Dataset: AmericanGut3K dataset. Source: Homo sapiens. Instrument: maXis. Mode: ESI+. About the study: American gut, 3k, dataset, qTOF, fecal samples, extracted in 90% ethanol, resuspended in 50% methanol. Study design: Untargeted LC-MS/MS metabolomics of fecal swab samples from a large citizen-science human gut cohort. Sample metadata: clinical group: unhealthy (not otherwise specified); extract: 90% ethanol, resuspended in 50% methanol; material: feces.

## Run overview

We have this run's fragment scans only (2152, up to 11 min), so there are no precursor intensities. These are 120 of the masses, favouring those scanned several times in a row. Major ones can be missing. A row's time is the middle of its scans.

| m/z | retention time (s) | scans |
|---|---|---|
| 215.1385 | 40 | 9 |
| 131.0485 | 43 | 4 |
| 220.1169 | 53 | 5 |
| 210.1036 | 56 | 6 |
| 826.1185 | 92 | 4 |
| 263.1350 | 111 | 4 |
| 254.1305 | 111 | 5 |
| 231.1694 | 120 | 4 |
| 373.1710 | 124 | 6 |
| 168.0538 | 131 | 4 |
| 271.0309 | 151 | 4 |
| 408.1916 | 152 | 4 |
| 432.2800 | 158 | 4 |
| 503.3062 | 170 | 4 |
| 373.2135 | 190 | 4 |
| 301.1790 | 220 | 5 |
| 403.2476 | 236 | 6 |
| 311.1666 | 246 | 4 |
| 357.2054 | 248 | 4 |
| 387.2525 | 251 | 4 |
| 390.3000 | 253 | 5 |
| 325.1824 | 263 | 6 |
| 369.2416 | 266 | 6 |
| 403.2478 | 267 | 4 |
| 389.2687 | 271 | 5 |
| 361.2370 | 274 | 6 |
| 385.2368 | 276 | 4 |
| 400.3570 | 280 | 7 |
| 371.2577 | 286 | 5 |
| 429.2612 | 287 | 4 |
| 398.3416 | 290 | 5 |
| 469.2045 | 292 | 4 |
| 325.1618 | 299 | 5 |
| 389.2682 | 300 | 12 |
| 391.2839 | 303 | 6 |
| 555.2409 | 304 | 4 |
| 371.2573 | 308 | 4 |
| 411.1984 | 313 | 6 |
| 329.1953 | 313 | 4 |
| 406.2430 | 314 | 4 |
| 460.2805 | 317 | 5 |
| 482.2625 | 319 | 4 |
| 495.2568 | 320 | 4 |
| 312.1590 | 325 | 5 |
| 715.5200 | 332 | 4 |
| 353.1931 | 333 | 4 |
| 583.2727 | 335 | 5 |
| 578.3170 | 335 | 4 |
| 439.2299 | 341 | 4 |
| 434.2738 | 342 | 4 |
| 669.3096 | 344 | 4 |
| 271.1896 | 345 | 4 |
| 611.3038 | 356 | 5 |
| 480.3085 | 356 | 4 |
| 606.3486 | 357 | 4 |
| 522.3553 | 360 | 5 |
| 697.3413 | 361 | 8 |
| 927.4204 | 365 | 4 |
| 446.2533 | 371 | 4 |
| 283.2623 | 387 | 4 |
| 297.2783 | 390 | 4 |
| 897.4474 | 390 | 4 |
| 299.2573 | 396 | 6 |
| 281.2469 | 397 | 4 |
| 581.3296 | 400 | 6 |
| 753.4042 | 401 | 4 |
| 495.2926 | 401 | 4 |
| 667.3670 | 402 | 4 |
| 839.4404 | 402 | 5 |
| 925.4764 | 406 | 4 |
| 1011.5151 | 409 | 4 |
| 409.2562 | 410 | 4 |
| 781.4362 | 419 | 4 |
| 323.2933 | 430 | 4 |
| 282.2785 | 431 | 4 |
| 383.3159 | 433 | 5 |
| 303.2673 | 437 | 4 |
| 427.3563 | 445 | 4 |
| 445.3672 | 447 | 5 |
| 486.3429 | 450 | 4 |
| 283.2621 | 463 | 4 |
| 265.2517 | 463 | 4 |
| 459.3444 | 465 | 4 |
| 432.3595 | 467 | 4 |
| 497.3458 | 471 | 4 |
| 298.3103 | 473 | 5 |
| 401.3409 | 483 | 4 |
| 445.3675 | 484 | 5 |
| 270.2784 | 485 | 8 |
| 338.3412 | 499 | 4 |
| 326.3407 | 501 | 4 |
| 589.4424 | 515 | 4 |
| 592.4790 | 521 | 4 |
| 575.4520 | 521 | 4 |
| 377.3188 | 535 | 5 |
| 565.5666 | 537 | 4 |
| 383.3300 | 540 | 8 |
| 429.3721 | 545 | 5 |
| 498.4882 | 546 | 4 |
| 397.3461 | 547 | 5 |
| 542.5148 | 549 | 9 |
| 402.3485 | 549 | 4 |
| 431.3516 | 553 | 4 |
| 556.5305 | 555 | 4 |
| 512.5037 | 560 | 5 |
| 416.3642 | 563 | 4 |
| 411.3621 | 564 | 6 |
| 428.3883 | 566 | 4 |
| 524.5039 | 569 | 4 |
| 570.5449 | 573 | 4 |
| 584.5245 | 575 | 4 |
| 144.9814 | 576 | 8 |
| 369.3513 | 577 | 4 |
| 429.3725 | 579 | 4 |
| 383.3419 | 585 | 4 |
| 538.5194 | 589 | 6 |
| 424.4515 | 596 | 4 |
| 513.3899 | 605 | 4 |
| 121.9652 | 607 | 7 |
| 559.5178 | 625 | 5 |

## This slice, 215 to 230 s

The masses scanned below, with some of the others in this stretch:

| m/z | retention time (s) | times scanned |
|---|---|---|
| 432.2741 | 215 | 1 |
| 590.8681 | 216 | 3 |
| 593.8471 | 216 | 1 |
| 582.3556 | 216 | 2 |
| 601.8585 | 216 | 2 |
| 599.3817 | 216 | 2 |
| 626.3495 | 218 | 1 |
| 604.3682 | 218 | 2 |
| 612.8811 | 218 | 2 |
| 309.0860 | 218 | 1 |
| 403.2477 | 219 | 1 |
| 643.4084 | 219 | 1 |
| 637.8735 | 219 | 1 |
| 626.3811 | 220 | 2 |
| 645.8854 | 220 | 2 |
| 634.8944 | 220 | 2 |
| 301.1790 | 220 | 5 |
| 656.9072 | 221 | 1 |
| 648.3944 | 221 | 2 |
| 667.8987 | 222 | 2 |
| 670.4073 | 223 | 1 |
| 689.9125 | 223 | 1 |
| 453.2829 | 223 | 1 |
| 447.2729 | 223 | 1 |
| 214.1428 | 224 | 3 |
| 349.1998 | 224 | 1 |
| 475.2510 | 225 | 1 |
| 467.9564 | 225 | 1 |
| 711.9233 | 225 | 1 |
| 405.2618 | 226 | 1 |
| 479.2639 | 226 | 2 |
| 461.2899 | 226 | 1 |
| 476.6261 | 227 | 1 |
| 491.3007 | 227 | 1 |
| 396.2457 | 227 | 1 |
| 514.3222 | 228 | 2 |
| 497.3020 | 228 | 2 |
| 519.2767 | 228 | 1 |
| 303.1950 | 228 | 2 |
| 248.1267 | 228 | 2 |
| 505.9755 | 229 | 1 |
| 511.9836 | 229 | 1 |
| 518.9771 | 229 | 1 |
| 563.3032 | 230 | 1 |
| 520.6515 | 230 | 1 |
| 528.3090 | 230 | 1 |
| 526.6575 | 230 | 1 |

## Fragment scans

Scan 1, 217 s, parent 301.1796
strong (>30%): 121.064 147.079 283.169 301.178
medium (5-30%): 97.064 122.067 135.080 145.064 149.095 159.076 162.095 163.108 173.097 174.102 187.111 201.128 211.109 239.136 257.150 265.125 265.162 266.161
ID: Likely formula C19H24O3 ([M+H]+, ion C19H25O3+). Confidence 0.94. Class: Steroids and steroid derivatives.
Candidates for C19H24O3 [M+H]+, with the chance of each:
CC12C=CC(=O)C=C1CCC1C2C(O)CC2(C)C(=O)CCC12 (14%)
CC12C=CC(=O)CC1=CC(O)C1C2CCC2(C)C(=O)CCC12 (4%)
CC12C=CC(=O)C=C1CCC1C2CC(O)C2(C)C(=O)CCC12 (3%)
14-Hydroxyandrosta-1,4-diene-3,17-dione, CC12C=CC(=O)C=C1CCC1C2CCC2(C)C(=O)CCC12O (3%)
not listed (76%)
Annotated peaks:
m/z 301.178 C19H25O3+ precursor
m/z 283.169 C19H23O2+
m/z 187.111 C13H15O+
m/z 149.095 C10H13O+
m/z 147.079 C10H11O+
m/z 145.064 C10H9O+
m/z 135.080 C9H11O+
m/z 121.064 C8H9O+
m/z 97.064 C6H9O+

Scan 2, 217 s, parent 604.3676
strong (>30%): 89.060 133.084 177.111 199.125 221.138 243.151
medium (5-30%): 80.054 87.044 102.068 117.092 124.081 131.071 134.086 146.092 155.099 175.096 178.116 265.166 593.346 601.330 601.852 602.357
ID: Best ion formula, uncertain: C30H54NO11+. A better scan would help confirm this. Confidence 0.89.
Annotated peaks:
m/z 265.166 C15H23NO3+•
m/z 221.138 C10H21O5+
m/z 177.111 C8H17O4+
m/z 175.096 C8H15O4+
m/z 133.084 C6H13O3+
m/z 89.060 C4H9O2+
m/z 87.044 C4H7O2+

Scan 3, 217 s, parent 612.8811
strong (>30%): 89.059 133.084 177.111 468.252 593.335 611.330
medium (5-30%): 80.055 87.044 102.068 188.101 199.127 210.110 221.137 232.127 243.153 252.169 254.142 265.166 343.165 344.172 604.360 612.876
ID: By mass alone: 89.059 C4H9O2+, 87.044 C4H7O2+. Commonly read as 89.059 (polyethylene glycol unit), though other structures fit.

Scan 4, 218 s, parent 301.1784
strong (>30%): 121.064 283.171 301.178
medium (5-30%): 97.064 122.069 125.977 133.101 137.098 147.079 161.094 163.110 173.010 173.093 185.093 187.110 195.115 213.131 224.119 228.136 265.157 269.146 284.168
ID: Composition C19H25O3+; not identified further.

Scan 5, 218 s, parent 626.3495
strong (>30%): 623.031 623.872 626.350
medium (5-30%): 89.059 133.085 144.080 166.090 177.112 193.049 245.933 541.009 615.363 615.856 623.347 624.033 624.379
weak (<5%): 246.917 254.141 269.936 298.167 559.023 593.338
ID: Best ion formula, uncertain: C30H53NNaO11+. This ion alone may not settle the call. Some main peaks are unassigned, so the spectrum may be mixed.

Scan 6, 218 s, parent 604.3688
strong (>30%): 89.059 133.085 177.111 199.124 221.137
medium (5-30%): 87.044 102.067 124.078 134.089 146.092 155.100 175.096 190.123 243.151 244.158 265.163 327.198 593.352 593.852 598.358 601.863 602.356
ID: Best ion formula, uncertain: C30H54NO11+. A better scan would help confirm this. Confidence 0.89.
Annotated peaks:
m/z 327.198 C14H31O8+
m/z 265.163 C12H25O6+
m/z 221.137 C10H21O5+
m/z 177.111 C8H17O4+
m/z 175.096 C8H15O4+
m/z 133.085 C6H13O3+
m/z 89.059 C4H9O2+
m/z 87.044 C4H7O2+

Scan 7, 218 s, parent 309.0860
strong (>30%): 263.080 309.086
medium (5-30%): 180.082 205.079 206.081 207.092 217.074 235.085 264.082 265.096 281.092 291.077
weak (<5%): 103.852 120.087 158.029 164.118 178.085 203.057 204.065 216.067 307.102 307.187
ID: Likely Flazin, O=C(O)c1cc2c([nH]c3ccccc32)c(-c2ccc(CO)o2)n1 (C17H12N2O4, [M+H]+). Confidence 0.78. Class: Harmala alkaloids.
Candidates for C17H12N2O4 [M+H]+, with the chance of each:
Flazin, O=C(O)c1cc2c([nH]c3ccccc32)c(-c2ccc(CO)o2)n1 (78%)
not listed (22%)
Annotated peaks:
m/z 309.086 C17H13N2O4+ precursor
m/z 281.092 C16H13N2O3+
m/z 265.096 C16H13N2O2+
m/z 263.080 C16H11N2O2+
m/z 235.085 C15H11N2O+
m/z 217.074 C15H9N2+
m/z 207.092 C14H11N2+
m/z 204.065 C11H10NO3+

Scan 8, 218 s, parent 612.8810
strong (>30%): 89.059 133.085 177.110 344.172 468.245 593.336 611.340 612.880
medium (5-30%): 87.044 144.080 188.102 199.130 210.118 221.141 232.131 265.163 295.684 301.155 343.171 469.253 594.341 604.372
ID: By mass alone: 144.080 C10H10N+, 89.059 C4H9O2+, 87.044 C4H7O2+. Commonly read as 89.059 (polyethylene glycol unit), though other structures fit.

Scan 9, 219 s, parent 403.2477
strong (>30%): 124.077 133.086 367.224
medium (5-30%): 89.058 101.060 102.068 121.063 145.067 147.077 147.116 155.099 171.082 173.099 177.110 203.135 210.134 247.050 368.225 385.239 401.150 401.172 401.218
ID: Composition C24H35O5+; not identified further.

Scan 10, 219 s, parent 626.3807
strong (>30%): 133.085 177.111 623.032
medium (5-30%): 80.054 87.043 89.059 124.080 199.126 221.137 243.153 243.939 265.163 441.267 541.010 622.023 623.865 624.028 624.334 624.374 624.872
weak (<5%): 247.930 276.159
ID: By mass alone: 89.059 C4H9O2+, 87.043 C4H7O2+. Commonly read as 89.059 (polyethylene glycol unit), though other structures fit.

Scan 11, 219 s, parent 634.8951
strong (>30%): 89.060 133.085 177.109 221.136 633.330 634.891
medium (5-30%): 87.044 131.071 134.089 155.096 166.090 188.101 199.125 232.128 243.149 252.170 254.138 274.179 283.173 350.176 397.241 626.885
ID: By mass alone: 89.060 C4H9O2+, 87.044 C4H7O2+. Commonly read as 89.060 (polyethylene glycol unit), though other structures fit.

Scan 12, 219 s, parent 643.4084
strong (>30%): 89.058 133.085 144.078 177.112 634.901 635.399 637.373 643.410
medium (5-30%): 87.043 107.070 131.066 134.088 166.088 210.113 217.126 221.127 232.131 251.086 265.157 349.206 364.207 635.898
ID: By mass alone: 107.070 C4H11O3+, 89.058 C4H9O2+, 87.043 C4H7O2+. Commonly read as 89.058 (polyethylene glycol unit), though other structures fit.

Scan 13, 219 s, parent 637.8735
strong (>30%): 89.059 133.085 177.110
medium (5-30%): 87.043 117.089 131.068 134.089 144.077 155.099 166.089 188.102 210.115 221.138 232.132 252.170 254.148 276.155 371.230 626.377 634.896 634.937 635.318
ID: By mass alone: 89.059 C4H9O2+, 87.043 C4H7O2+. Commonly read as 89.059 (polyethylene glycol unit), though other structures fit.

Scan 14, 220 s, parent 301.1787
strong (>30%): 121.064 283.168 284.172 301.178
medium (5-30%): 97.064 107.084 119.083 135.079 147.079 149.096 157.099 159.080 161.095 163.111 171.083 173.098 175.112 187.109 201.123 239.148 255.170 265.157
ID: Likely formula C19H24O3 ([M+H]+, ion C19H25O3+). Confidence 0.99. Class: Steroids and steroid derivatives.
Candidates for C19H24O3 [M+H]+, with the chance of each:
CC12C=CC(=O)C=C1CCC1C2C(O)CC2(C)C(=O)CCC12 (15%)
CC12C=CC(=O)CC1=CC(O)C1C2CCC2(C)C(=O)CCC12 (4%)
CC12C=CC(=O)C=C1CCC1C2CC(O)C2(C)C(=O)CCC12 (3%)
14-Hydroxyandrosta-1,4-diene-3,17-dione, CC12C=CC(=O)C=C1CCC1C2CCC2(C)C(=O)CCC12O (3%)
not listed (75%)
Annotated peaks:
m/z 301.178 C19H25O3+ precursor
m/z 283.168 C19H23O2+
m/z 265.157 C19H21O+
m/z 187.109 C13H15O+
m/z 163.111 C11H15O+
m/z 161.095 C11H13O+
m/z 159.080 C11H11O+
m/z 147.079 C10H11O+
m/z 135.079 C9H11O+
m/z 121.064 C8H9O+
m/z 107.084 C8H11+
m/z 97.064 C6H9O+

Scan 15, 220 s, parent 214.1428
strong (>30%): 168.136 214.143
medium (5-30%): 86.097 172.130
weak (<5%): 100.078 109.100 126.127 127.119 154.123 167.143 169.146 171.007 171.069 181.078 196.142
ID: Composition C11H20NO3+; not identified further. A better scan would help confirm this.

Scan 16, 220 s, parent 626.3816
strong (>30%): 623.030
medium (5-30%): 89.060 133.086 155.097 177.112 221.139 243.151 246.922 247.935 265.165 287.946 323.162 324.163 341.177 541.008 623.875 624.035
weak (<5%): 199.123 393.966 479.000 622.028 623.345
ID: By mass alone: 133.086 C6H13O3+, 89.060 C4H9O2+. Commonly read as 133.086 (polyethylene glycol unit), 89.060 (polyethylene glycol unit), though other structures fit.

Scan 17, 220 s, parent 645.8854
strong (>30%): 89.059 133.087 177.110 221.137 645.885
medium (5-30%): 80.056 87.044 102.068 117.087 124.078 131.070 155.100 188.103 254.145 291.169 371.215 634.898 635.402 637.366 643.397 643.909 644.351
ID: By mass alone: 131.070 C6H11O3+, 89.059 C4H9O2+, 87.044 C4H7O2+. Commonly read as 89.059 (polyethylene glycol unit), though other structures fit.

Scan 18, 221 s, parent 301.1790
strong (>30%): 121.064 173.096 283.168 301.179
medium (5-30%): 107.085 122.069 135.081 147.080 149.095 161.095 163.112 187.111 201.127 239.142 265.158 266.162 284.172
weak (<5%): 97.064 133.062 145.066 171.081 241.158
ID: Likely formula C19H24O3 ([M+H]+, ion C19H25O3+). Confidence 1.00. Class: Steroids and steroid derivatives.
Candidates for C19H24O3 [M+H]+, with the chance of each:
CC12C=CC(=O)C=C1CCC1C2C(O)CC2(C)C(=O)CCC12 (15%)
CC12C=CC(=O)CC1=CC(O)C1C2CCC2(C)C(=O)CCC12 (4%)
CC12C=CC(=O)C=C1CCC1C2CC(O)C2(C)C(=O)CCC12 (3%)
14-Hydroxyandrosta-1,4-diene-3,17-dione, CC12C=CC(=O)C=C1CCC1C2CCC2(C)C(=O)CCC12O (3%)
not listed (75%)
Annotated peaks:
m/z 301.179 C19H25O3+ precursor
m/z 283.168 C19H23O2+
m/z 265.158 C19H21O+
m/z 241.158 C17H21O+
m/z 239.142 C17H19O+
m/z 201.127 C14H17O+
m/z 187.111 C13H15O+
m/z 173.096 C12H13O+
m/z 171.081 C12H11O+
m/z 161.095 C11H13O+
m/z 149.095 C10H13O+
m/z 147.080 C10H11O+
m/z 121.064 C8H9O+
m/z 107.085 C8H11+
m/z 97.064 C6H9O+

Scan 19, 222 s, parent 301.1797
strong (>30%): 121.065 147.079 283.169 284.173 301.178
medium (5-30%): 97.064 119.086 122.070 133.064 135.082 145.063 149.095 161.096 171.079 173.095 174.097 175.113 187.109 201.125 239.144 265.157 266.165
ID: Likely formula C19H24O3 ([M+H]+, ion C19H25O3+). Confidence 0.98. Class: Steroids and steroid derivatives.
Candidates for C19H24O3 [M+H]+, with the chance of each:
CC12C=CC(=O)C=C1CCC1C2C(O)CC2(C)C(=O)CCC12 (15%)
CC12C=CC(=O)CC1=CC(O)C1C2CCC2(C)C(=O)CCC12 (4%)
CC12C=CC(=O)C=C1CCC1C2CC(O)C2(C)C(=O)CCC12 (3%)
14-Hydroxyandrosta-1,4-diene-3,17-dione, CC12C=CC(=O)C=C1CCC1C2CCC2(C)C(=O)CCC12O (3%)
not listed (75%)
Annotated peaks:
m/z 301.178 C19H25O3+ precursor
m/z 283.169 C19H23O2+
m/z 265.157 C19H21O+
m/z 173.095 C12H13O+
m/z 171.079 C12H11O+
m/z 161.096 C11H13O+
m/z 149.095 C10H13O+
m/z 147.079 C10H11O+
m/z 145.063 C10H9O+
m/z 133.064 C9H9O+
m/z 97.064 C6H9O+

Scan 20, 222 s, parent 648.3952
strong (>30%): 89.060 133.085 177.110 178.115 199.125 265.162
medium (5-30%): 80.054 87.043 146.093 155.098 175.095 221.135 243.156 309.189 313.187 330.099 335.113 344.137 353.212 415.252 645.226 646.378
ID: Best ion formula, uncertain: C32H58NO12+. A better scan would help confirm this.

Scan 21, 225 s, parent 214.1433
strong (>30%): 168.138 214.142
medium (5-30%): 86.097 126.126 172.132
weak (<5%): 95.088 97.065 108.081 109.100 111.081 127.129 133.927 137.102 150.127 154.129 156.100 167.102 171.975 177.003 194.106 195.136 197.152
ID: Likely formula C11H19NO3 ([M+H]+, ion C11H20NO3+). Confidence 0.94. Class: Carboxylic acids and derivatives.
Candidates for C11H19NO3 [M+H]+, with the chance of each:
4-methyl-2-[[(Z)-4-oxopent-2-en-2-yl]amino]pentanoic acid, CC(=O)C=C(C)NC(CC(C)C)C(=O)O (30%)
CCC(C)C(NC(C)=CC(C)=O)C(=O)O (in silico) (3%)
not listed (67%)
Annotated peaks:
m/z 214.142 C11H20NO3+ precursor
m/z 172.132 C9H18NO2+
m/z 168.138 C10H18NO+
m/z 150.127 C10H16N+
m/z 126.126 C8H16N+
m/z 109.100 C8H13+
m/z 108.081 C7H10N+
m/z 97.065 C6H9O+
m/z 86.097 C5H12N+

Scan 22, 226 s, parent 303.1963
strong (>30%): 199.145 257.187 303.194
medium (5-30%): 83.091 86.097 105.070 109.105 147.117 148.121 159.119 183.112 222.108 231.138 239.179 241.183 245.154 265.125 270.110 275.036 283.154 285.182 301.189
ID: Mass differences fit CH2O2 + H2O to 239.179. By mass alone: 105.070 C8H9+, 86.097 C5H12N+. Commonly read as 86.097 (leucine or isoleucine immonium), though other structures fit.

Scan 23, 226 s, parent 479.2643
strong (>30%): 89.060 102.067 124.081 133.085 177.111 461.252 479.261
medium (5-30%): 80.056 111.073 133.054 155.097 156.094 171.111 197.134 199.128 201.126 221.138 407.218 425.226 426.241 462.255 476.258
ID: Best ion formula, uncertain: C26H39O8+. Confidence 0.59.
Annotated peaks:
m/z 479.261 C26H39O8+ precursor
m/z 461.252 C26H37O7+
m/z 407.218 C26H31O4+
m/z 221.138 C10H21O5+
m/z 201.126 C14H17O+
m/z 177.111 C8H17O4+
m/z 133.085 C6H13O3+
m/z 89.060 C4H9O2+

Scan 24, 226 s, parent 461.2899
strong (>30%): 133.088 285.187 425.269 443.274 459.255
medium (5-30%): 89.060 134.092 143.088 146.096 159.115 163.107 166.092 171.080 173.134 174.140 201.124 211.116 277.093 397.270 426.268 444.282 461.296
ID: Composition C27H41O6+; not identified further.

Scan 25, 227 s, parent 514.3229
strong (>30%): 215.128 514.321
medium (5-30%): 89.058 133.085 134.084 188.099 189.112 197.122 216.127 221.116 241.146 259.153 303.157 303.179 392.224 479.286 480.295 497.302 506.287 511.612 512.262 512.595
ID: Likely formula C23H44O11 ([M+NH4]+, ion C23H48NO11+). A better scan would help confirm this. Confidence 0.85.
Candidates for C23H44O11 [M+NH4]+, with the chance of each:
O=C(O)CCCCCCCC(=O)OCCOCCOCCOCCOCCOCCOCCO (in silico) (15%)
not listed (85%)
Annotated peaks:
m/z 514.321 C23H48NO11+ precursor
m/z 259.153 C13H23O5+
m/z 221.116 C13H17O3+
m/z 215.128 C11H19O4+
m/z 189.112 C9H17O4+
m/z 133.085 C6H13O3+

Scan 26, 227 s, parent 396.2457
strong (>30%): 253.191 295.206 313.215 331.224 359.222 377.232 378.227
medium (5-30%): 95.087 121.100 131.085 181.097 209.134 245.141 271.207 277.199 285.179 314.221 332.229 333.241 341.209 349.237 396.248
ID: Mass differences fit CH2O2 + H2O to 332.229. By mass alone: 131.085 C10H11+.

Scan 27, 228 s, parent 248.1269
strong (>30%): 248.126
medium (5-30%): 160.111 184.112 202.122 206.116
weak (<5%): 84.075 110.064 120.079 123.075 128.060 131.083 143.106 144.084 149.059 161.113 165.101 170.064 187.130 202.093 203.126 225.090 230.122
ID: Composition C14H18NO3+; not identified further. Confidence 0.91. Class: Carboxylic acids and derivatives.
Annotated peaks:
m/z 248.126 C14H18NO3+ precursor
m/z 206.116 C12H16NO2+
m/z 202.122 C13H16NO+
m/z 184.112 C13H14N+
m/z 160.111 C11H14N+
m/z 149.059 C9H9O2+
m/z 143.106 C8H15O2+
m/z 128.060 C10H8+•

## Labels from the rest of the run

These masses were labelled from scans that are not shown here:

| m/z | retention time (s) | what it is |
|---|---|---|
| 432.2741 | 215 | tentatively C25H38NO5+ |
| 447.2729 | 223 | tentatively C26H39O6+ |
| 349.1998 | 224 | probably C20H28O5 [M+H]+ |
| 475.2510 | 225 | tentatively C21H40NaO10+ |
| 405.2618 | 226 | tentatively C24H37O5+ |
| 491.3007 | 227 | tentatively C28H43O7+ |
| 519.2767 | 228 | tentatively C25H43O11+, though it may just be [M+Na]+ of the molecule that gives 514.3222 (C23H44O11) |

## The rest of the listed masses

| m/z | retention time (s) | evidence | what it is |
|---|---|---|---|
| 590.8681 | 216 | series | likely a PEG-type polymer or detergent, one of a series with steps of C2H4O |
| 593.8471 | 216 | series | likely a PEG-type polymer or detergent, one of a series with steps of C2H4O |
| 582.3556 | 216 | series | likely a PEG-type polymer or detergent, one of a series with steps of C2H4O |
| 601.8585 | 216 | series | likely a PEG-type polymer or detergent, one of a series with steps of C2H4O |
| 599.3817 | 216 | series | likely a PEG-type polymer or detergent, one of a series with steps of C2H4O |
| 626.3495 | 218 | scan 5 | tentatively C30H53NNaO11+ (the spectrum may be mixed) |
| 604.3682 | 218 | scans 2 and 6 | tentatively C30H54NO11+, in a PEG-type series, so probably a contaminant |
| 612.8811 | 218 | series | likely a PEG-type polymer or detergent, one of a series with steps of C2H4O |
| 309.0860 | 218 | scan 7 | likely Flazin, C17H12N2O4 [M+H]+ |
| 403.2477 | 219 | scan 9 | probably C24H35O5+ |
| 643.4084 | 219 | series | likely a PEG-type polymer or detergent, one of a series with steps of C2H4O |
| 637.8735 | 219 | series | likely a PEG-type polymer or detergent, one of a series with steps of C2H4O |
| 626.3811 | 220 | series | likely a PEG-type polymer or detergent, one of a series with steps of C2H4O |
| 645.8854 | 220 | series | likely a PEG-type polymer or detergent, one of a series with steps of C2H4O |
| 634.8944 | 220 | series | likely a PEG-type polymer or detergent, one of a series with steps of C2H4O |
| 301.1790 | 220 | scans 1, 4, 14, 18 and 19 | probably C19H24O3 [M+H]+ |
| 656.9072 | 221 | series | likely a PEG-type polymer or detergent, one of a series with steps of C2H4O |
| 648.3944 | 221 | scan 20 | tentatively C32H58NO12+, in a PEG-type series, so probably a contaminant |
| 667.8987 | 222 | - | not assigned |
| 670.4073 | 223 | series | likely a PEG-type polymer or detergent, one of a series with steps of C2H4O |
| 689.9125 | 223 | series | likely a PEG-type polymer or detergent, one of a series with steps of C2H4O |
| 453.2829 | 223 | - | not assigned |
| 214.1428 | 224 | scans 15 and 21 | probably C11H19NO3 [M+H]+ |
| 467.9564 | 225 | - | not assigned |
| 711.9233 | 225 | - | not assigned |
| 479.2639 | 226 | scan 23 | tentatively C26H39O8+ |
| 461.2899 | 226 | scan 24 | probably C27H41O6+ |
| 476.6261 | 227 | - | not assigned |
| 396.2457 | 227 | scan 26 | not assigned |
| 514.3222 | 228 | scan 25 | probably C23H44O11 [M+NH4]+ |
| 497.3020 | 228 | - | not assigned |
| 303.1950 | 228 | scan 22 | not assigned |
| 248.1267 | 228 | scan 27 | C14H18NO3+ |
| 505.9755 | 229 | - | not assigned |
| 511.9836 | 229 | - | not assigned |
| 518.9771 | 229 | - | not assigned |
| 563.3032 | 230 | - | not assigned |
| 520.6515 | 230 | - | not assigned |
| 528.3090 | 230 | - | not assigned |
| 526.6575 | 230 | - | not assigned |